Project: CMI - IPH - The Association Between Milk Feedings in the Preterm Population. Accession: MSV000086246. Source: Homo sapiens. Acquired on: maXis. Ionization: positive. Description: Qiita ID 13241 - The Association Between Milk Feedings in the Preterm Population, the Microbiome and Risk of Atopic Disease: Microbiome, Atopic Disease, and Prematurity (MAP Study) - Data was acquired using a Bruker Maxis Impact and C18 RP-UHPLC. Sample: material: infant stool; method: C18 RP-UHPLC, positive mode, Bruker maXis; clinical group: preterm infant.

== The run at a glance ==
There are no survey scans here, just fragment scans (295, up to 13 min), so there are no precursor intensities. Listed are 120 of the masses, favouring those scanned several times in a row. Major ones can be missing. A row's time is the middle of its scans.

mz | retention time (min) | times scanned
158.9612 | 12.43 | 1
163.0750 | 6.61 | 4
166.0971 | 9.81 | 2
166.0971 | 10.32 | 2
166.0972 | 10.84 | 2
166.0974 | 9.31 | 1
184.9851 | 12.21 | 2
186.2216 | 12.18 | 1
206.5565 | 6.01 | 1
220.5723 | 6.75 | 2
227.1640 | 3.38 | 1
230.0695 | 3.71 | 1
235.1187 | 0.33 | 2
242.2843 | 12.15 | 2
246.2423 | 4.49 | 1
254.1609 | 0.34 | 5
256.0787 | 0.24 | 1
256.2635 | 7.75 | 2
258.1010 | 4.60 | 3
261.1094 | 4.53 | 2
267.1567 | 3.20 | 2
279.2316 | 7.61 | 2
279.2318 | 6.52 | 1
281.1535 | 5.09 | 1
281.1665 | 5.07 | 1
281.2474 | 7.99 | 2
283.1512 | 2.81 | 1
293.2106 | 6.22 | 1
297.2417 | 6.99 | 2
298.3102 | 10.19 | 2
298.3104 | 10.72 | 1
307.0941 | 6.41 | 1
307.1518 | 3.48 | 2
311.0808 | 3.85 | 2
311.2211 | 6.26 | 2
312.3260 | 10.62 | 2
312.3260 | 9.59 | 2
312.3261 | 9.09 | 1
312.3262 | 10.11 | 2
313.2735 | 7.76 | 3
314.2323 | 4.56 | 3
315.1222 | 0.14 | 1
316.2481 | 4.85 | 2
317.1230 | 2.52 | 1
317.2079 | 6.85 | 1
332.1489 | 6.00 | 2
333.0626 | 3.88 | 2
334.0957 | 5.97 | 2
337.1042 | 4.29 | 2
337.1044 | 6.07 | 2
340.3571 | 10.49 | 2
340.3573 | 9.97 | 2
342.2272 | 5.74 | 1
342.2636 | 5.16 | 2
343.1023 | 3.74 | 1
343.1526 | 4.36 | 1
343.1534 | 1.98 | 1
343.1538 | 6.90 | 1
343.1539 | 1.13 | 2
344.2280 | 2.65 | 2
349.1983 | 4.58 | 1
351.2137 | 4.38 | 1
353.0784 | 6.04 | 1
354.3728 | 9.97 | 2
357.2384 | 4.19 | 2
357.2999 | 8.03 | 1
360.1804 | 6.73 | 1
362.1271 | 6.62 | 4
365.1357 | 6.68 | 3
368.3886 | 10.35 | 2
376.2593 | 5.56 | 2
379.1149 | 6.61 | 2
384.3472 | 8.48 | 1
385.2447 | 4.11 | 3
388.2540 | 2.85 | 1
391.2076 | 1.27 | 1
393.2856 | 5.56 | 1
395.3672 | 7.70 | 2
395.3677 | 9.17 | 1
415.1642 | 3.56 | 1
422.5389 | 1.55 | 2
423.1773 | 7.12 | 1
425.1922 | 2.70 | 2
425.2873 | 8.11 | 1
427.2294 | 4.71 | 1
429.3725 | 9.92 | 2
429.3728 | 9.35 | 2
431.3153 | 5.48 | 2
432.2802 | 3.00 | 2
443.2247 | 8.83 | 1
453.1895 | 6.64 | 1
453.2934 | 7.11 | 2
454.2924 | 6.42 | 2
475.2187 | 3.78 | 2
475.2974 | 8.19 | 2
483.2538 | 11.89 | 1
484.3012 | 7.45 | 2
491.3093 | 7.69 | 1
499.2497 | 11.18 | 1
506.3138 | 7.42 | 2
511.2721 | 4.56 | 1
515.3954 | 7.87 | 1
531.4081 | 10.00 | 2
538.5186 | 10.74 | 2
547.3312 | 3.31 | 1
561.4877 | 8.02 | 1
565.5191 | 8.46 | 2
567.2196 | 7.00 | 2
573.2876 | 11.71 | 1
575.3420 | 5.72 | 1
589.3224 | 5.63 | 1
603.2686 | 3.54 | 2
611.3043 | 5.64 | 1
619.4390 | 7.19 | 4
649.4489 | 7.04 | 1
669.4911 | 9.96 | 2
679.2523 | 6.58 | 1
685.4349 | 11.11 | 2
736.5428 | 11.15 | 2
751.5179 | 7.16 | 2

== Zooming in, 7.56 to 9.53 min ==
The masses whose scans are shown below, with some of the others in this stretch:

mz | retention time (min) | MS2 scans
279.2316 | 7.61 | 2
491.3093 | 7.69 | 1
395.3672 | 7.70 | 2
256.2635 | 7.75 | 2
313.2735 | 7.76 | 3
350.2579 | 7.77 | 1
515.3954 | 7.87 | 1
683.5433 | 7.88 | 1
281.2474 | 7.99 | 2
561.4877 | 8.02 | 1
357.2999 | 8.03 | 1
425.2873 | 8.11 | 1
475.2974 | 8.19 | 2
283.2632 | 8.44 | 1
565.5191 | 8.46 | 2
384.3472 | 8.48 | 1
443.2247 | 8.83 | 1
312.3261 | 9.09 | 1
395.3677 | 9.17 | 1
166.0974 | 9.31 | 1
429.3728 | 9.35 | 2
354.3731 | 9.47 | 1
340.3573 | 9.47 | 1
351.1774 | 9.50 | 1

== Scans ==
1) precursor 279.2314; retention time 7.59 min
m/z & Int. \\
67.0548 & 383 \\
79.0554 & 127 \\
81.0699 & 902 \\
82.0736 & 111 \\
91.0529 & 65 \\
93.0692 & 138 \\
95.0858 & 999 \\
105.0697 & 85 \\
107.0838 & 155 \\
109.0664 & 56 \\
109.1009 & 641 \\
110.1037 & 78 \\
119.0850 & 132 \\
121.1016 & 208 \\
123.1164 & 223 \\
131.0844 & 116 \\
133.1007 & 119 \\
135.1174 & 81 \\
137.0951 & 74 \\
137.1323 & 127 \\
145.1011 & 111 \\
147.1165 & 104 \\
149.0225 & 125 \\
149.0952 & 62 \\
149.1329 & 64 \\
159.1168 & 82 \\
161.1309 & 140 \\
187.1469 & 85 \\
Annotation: Probably FA 18:3, C18H30O2, as [M+H]+. Confidence 0.81.
Fragment ions: 67.0548 C5H7+; 81.0699 C6H9+; 93.0692 C7H9+; 95.0858 C7H11+; 105.0697 C8H9+; 109.1009 C8H13+; 119.0850 C9H11+; 121.1016 C9H13+; 123.1164 C9H15+; 131.0844 C10H11+; 133.1007 C10H13+; 135.1174 C10H15+; 137.0951 C9H13O+; 137.1323 C10H17+; 145.1011 C11H13+; 147.1165 C11H15+; 149.0952 C10H13O+; 149.1329 C11H17+

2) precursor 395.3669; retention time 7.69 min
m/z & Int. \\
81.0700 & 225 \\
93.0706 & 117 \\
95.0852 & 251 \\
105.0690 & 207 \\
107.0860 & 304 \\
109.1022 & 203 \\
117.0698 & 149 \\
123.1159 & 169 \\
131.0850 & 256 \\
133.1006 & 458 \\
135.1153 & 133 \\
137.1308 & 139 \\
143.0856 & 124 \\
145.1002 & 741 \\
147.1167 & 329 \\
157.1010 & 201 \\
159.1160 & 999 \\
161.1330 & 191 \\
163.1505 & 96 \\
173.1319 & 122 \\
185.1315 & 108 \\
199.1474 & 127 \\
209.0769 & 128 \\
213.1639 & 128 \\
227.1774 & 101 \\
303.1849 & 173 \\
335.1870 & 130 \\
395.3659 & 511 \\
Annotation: Best ion formula, uncertain: C29H47+. Confidence 0.88. Class: Steroids and steroid derivatives.
Structure candidates, most likely first: Ikshusterol, CCC(CCC(C)C1CCC2C3C(O)C=C4CC(O)CCC4(C)C3CCC12C)C(C)C as [M+H-2H2O]+ (0.19); Stigmast-4-ene-3,6-diol, CCC(CCC(C)C1CCC2C3CC(O)C4=CC(O)CCC4(C)C3CCC12C)C(C)C as [M+H-2H2O]+ (0.04); CCC(CCC(C)C1CCC2C3C=CC4=CC=CCC4(C)C3CCC12C)C(C)C as [M+H]+ (0.04); other (0.73)
Fragment ions: 81.0700 C6H9+; 93.0706 C7H9+; 95.0852 C7H11+; 105.0690 C8H9+; 107.0860 C8H11+; 117.0698 C9H9+; 123.1159 C9H15+; 131.0850 C10H11+; 133.1006 C10H13+; 143.0856 C11H11+; 145.1002 C11H13+; 147.1167 C11H15+; 157.1010 C12H13+; 159.1160 C12H15+; 161.1330 C12H17+; 173.1319 C13H17+; 185.1315 C14H17+; 199.1474 C15H19+; 213.1639 C16H21+; 395.3659 precursor

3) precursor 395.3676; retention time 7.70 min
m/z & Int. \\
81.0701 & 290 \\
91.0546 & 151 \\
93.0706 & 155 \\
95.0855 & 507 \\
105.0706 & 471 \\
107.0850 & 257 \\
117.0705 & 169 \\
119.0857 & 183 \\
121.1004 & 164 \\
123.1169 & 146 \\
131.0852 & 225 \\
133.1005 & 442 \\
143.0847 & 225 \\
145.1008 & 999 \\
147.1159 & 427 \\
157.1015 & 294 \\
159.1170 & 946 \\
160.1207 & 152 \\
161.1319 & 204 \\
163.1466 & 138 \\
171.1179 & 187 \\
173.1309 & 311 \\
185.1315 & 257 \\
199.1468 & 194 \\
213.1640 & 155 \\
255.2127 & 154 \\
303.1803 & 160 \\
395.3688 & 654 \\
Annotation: Best ion formula, uncertain: C29H47+. Confidence 0.88. Class: Steroids and steroid derivatives.
Structure candidates, most likely first: Ikshusterol, CCC(CCC(C)C1CCC2C3C(O)C=C4CC(O)CCC4(C)C3CCC12C)C(C)C as [M+H-2H2O]+ (0.19); Stigmast-4-ene-3,6-diol, CCC(CCC(C)C1CCC2C3CC(O)C4=CC(O)CCC4(C)C3CCC12C)C(C)C as [M+H-2H2O]+ (0.04); CCC(CCC(C)C1CCC2C3C=CC4=CC=CCC4(C)C3CCC12C)C(C)C as [M+H]+ (0.04); other (0.73)
Fragment ions: 81.0701 C6H9+; 91.0546 C7H7+; 93.0706 C7H9+; 95.0855 C7H11+; 105.0706 C8H9+; 107.0850 C8H11+; 117.0705 C9H9+; 119.0857 C9H11+; 121.1004 C9H13+; 123.1169 C9H15+; 131.0852 C10H11+; 133.1005 C10H13+; 143.0847 C11H11+; 145.1008 C11H13+; 147.1159 C11H15+; 157.1015 C12H13+; 159.1170 C12H15+; 161.1319 C12H17+; 185.1315 C14H17+; 213.1640 C16H21+; 395.3688 precursor

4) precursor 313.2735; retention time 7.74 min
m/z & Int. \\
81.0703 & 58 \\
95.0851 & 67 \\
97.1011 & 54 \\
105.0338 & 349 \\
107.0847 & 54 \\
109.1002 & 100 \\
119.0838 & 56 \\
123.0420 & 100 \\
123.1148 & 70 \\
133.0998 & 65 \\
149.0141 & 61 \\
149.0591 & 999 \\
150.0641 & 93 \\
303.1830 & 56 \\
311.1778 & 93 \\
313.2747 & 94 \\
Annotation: Composition C19H37O3+; not identified further. This scan alone may not settle the call.

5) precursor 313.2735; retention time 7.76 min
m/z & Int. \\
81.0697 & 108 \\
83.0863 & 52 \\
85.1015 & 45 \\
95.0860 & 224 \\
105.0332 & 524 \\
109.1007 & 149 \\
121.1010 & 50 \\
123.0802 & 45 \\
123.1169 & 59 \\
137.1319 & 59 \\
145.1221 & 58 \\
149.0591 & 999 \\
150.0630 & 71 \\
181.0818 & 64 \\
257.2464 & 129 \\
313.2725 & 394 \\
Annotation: Composition C19H37O3+; not identified further. This scan alone may not settle the call.

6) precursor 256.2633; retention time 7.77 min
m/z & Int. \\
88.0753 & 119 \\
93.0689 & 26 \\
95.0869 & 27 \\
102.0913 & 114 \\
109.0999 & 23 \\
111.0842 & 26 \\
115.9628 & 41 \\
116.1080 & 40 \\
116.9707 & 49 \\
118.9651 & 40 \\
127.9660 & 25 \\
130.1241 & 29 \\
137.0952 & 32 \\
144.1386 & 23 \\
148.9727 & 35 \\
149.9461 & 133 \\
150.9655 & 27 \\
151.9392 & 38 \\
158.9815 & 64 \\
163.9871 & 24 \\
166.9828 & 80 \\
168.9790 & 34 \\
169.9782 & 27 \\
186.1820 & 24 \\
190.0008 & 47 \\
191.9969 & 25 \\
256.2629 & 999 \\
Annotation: Best ion formula, uncertain: C16H34NO+.

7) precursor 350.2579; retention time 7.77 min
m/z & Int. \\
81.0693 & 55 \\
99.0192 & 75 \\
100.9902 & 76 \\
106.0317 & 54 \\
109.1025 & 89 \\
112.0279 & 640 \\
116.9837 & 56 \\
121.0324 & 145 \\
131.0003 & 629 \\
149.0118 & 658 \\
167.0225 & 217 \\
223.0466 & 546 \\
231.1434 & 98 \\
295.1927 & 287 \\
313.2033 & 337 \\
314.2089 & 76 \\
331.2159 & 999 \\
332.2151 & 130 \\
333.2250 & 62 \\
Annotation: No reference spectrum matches. No confident formula. Small ions: 99.0192 C3H3N2O2+, 81.0693 C6H9+.

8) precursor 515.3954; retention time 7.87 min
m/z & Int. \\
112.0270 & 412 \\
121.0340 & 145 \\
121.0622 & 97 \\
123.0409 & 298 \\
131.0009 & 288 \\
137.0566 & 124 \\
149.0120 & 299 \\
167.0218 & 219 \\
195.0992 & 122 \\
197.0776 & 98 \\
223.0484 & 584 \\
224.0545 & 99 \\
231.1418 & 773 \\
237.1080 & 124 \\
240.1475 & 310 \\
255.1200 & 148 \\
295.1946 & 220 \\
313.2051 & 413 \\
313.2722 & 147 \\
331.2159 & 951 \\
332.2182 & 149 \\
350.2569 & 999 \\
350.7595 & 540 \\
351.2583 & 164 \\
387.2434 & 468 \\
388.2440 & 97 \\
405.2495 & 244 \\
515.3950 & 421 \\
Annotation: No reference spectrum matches. No confident formula.

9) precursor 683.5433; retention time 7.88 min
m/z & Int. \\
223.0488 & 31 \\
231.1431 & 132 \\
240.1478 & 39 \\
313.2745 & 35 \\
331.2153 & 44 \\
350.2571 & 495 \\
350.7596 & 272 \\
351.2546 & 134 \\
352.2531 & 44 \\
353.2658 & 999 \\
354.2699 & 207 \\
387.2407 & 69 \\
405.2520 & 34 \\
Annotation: Composition C38H76NaO8+; not identified further. This scan alone may not settle the call. Confidence 0.97.
Fragment ions: 353.2658 C19H38NaO4+

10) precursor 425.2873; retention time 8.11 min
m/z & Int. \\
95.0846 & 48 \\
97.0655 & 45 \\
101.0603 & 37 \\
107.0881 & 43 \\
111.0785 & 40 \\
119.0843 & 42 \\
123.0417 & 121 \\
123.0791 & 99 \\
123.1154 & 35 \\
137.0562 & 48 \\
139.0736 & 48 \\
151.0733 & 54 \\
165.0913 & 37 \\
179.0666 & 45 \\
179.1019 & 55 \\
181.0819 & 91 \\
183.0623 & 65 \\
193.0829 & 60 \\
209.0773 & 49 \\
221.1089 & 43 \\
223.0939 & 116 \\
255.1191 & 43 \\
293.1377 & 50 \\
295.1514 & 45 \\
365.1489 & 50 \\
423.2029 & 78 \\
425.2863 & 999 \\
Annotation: Best ion formula, uncertain: C22H42NaO6+. Confidence 0.66.
Structure candidates for C22H42O6 [M+Na]+, most likely first: Span 40, CCCCCCCCCCCCCCCC(=O)OCC(O)C1OCC(O)C1O (0.28); other (0.72)
Fragment ions: 95.0846 C7H11+; 97.0655 C6H9O+; 101.0603 C5H9O2+; 111.0785 C5H12NaO+; 123.0417 C5H8NaO2+; 137.0562 C6H10NaO2+; 139.0736 C6H12NaO2+; 151.0733 C7H12NaO2+; 165.0913 C10H13O2+; 183.0623 C7H12NaO4+; 193.0829 C9H14NaO3+; 209.0773 C9H14NaO4+; 223.0939 C10H16NaO4+; 255.1191 C11H20NaO5+; 295.1514 C14H24NaO5+; 425.2863 precursor

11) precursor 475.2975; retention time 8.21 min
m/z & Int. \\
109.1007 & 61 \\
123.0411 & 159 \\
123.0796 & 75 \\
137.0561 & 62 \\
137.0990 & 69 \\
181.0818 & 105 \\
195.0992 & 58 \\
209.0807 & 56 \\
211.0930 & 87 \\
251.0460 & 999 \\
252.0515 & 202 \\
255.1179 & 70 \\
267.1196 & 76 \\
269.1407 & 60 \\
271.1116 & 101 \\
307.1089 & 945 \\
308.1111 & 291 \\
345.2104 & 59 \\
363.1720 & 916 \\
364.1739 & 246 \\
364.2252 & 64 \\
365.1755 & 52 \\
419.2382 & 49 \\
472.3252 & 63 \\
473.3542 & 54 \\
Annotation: Likely formula C28H43O4P ([M+H]+, ion C28H44O4P+). Confidence 0.87. Class: Organic phosphoric acids and derivatives.
Fragment ions: 109.1007 C8H13+; 123.0796 C8H11O+; 251.0460 C12H12O4P+; 307.1089 C16H20O4P+; 363.1720 C20H28O4P+

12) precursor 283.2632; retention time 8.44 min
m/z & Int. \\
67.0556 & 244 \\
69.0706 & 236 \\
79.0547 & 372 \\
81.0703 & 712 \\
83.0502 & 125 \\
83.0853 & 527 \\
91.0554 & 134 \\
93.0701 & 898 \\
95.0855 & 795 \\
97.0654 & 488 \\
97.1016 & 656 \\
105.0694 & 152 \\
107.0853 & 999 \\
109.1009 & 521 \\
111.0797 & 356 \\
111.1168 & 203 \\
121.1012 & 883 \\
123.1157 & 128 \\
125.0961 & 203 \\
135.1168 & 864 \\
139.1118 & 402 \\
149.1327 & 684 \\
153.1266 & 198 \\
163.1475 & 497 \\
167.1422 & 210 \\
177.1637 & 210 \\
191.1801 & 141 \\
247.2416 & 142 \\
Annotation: Likely formula C18H34O2 ([M+H]+, ion C18H35O2+). Confidence 0.86. Class: Fatty Acyls.
Fragment ions: 69.0706 C5H9+; 79.0547 C6H7+; 81.0703 C6H9+; 83.0853 C6H11+; 93.0701 C7H9+; 95.0855 C7H11+; 97.0654 C6H9O+; 97.1016 C7H13+; 105.0694 C8H9+; 107.0853 C8H11+; 109.1009 C8H13+; 111.0797 C7H11O+; 111.1168 C8H15+; 121.1012 C9H13+; 123.1157 C9H15+; 125.0961 C8H13O+; 135.1168 C10H15+; 139.1118 C9H15O+; 149.1327 C11H17+; 153.1266 C10H17O+; 167.1422 C11H19O+; 247.2416 C18H31+

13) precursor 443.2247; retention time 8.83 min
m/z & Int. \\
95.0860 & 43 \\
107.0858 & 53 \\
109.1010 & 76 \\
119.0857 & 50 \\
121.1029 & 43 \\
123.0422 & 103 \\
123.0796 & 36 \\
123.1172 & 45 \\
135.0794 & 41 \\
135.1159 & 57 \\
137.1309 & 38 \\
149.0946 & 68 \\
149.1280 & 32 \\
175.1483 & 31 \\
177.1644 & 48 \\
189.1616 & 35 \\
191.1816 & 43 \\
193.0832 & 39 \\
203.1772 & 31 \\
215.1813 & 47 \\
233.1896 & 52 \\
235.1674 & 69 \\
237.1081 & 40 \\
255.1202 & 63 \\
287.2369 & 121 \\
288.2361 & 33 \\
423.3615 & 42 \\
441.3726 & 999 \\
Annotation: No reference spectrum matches. No confident formula. Small ions: 119.0857 C9H11+, 109.1010 C8H13+, 107.0858 C8H11+.

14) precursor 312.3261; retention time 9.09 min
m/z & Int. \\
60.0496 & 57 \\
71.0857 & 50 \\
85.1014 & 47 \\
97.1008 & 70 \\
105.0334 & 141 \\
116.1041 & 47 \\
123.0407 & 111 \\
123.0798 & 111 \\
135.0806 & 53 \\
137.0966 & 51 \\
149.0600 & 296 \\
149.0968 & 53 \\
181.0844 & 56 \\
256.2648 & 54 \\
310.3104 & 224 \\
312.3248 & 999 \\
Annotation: Best ion formula, uncertain: C20H42NO+.

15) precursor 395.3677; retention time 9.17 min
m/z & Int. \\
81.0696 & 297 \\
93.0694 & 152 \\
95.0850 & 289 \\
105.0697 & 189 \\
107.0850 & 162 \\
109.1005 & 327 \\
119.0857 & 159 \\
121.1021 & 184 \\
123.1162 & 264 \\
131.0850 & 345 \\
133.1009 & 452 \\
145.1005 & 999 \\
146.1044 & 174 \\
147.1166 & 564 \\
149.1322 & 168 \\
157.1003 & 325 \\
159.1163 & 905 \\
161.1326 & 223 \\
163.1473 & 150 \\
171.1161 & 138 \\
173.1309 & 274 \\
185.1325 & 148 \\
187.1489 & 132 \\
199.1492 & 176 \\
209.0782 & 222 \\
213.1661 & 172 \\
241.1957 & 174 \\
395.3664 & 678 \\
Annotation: Best ion formula, uncertain: C29H47+. Confidence 0.88. Class: Steroids and steroid derivatives.
Structure candidates, most likely first: Ikshusterol, CCC(CCC(C)C1CCC2C3C(O)C=C4CC(O)CCC4(C)C3CCC12C)C(C)C as [M+H-2H2O]+ (0.19); Stigmast-4-ene-3,6-diol, CCC(CCC(C)C1CCC2C3CC(O)C4=CC(O)CCC4(C)C3CCC12C)C(C)C as [M+H-2H2O]+ (0.04); CCC(CCC(C)C1CCC2C3C=CC4=CC=CCC4(C)C3CCC12C)C(C)C as [M+H]+ (0.04); other (0.73)
Fragment ions: 81.0696 C6H9+; 93.0694 C7H9+; 95.0850 C7H11+; 105.0697 C8H9+; 107.0850 C8H11+; 109.1005 C8H13+; 119.0857 C9H11+; 123.1162 C9H15+; 131.0850 C10H11+; 133.1009 C10H13+; 145.1005 C11H13+; 147.1166 C11H15+; 149.1322 C11H17+; 157.1003 C12H13+; 159.1163 C12H15+; 161.1326 C12H17+; 163.1473 C12H19+; 171.1161 C13H15+; 185.1325 C14H17+; 241.1957 C18H25+; 395.3664 precursor

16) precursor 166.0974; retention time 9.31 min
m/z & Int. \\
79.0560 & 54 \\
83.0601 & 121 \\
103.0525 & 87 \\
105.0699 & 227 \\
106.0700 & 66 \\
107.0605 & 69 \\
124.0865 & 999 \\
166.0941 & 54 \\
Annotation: Best ion formula, uncertain: C8H12N3O+. Confidence 0.63.
Fragment ions: 83.0601 C4H7N2+; 107.0605 C6H7N2+; 124.0865 C6H10N3+

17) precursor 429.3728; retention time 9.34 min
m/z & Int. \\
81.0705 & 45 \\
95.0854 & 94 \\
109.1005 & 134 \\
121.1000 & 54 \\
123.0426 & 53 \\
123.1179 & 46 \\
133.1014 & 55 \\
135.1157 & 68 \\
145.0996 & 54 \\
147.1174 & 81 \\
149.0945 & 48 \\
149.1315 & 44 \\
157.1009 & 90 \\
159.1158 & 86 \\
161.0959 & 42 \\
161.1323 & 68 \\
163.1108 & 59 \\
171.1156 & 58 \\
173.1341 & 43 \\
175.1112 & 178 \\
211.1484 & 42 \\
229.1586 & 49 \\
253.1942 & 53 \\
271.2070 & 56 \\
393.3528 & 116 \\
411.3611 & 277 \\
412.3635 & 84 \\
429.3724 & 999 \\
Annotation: Likely formula C29H48O2 ([M+H]+, ion C29H49O2+). Confidence 0.79.
Structure candidates for C29H48O2 [M+H]+, most likely first: CCC(CCC(C)C1CCC2C3C(=O)C=C4CC(O)CCC4(C)C3CCC12C)C(C)C (0.12); CCC(CCC(C)C1CCC2C3C(C=O)=C4CC(O)CCC4(C)C3CCC12C)C(C)C (0.08); Stigmastane-3,6-dione, CCC(CCC(C)C1CCC2C3CC(=O)C4CC(=O)CCC4(C)C3CCC12C)C(C)C (0.04); other (0.76)
Fragment ions: 81.0705 C6H9+; 95.0854 C7H11+; 109.1005 C8H13+; 121.1000 C9H13+; 133.1014 C10H13+; 135.1157 C10H15+; 147.1174 C11H15+; 149.1315 C11H17+; 157.1009 C12H13+; 159.1158 C12H15+; 161.0959 C11H13O+; 161.1323 C12H17+; 163.1108 C11H15O+; 175.1112 C12H15O+; 211.1484 C16H19+; 229.1586 C16H21O+; 411.3611 C29H47O+; 429.3724 precursor

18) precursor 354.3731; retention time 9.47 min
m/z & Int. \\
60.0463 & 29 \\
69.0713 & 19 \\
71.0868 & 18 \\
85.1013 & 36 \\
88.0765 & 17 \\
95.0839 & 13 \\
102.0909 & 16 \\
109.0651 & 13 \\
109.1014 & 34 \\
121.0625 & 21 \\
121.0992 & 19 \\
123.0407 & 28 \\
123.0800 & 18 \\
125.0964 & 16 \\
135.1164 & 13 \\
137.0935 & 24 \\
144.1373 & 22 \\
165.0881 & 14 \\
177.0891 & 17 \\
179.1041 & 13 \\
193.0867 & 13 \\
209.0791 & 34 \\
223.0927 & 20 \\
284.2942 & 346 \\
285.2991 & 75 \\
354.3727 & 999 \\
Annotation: Likely formula C23H47NO ([M+H]+, ion C23H48NO+). This scan alone may not settle the call. Confidence 0.89.
Fragment ions: 85.1013 C6H13+; 88.0765 C4H10NO+; 102.0909 C5H12NO+; 109.1014 C8H13+; 125.0964 C8H13O+; 144.1373 C8H18NO+; 284.2942 C18H38NO+; 354.3727 precursor

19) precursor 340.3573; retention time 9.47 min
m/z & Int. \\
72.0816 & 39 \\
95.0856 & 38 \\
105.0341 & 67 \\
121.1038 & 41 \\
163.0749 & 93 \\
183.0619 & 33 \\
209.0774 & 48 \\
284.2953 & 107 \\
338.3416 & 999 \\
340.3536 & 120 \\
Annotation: Likely formula C22H45NO ([M+H]+, ion C22H46NO+).

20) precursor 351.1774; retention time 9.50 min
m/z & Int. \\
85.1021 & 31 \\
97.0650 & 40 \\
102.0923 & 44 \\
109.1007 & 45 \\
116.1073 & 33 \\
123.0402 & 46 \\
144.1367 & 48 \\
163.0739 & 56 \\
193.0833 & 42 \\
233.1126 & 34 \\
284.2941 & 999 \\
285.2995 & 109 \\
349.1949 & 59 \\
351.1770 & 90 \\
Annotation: Best ion formula, uncertain: C17H28NaO6+. The call may need more than this one scan. Some main peaks are unassigned, so the spectrum may be mixed.

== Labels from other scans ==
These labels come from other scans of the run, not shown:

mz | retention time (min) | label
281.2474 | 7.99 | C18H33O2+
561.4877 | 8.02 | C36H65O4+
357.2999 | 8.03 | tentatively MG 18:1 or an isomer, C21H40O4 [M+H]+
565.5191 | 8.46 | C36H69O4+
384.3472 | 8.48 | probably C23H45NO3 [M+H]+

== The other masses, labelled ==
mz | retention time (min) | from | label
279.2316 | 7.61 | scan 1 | likely FA 18:3, C18H30O2 [M+H]+
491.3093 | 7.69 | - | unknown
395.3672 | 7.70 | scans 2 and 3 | tentatively C29H47+
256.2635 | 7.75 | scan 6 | tentatively C16H34NO+
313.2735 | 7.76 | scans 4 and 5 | probably C19H37O3+
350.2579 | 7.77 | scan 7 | unknown
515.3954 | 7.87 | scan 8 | unknown
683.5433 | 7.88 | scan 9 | probably C38H76NaO8+
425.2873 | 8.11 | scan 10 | tentatively C22H42NaO6+
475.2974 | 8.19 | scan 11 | probably C28H43O4P [M+H]+
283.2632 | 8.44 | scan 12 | probably C18H34O2 [M+H]+
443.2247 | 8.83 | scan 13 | unknown
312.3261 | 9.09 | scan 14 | tentatively C20H42NO+
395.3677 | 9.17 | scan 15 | tentatively C29H47+
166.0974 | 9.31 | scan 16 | tentatively C8H12N3O+
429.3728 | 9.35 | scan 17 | probably C29H48O2 [M+H]+
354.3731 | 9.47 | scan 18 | probably C23H47NO [M+H]+
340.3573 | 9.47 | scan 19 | probably C22H45NO [M+H]+
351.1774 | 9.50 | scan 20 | tentatively C17H28NaO6+ (the spectrum may be mixed)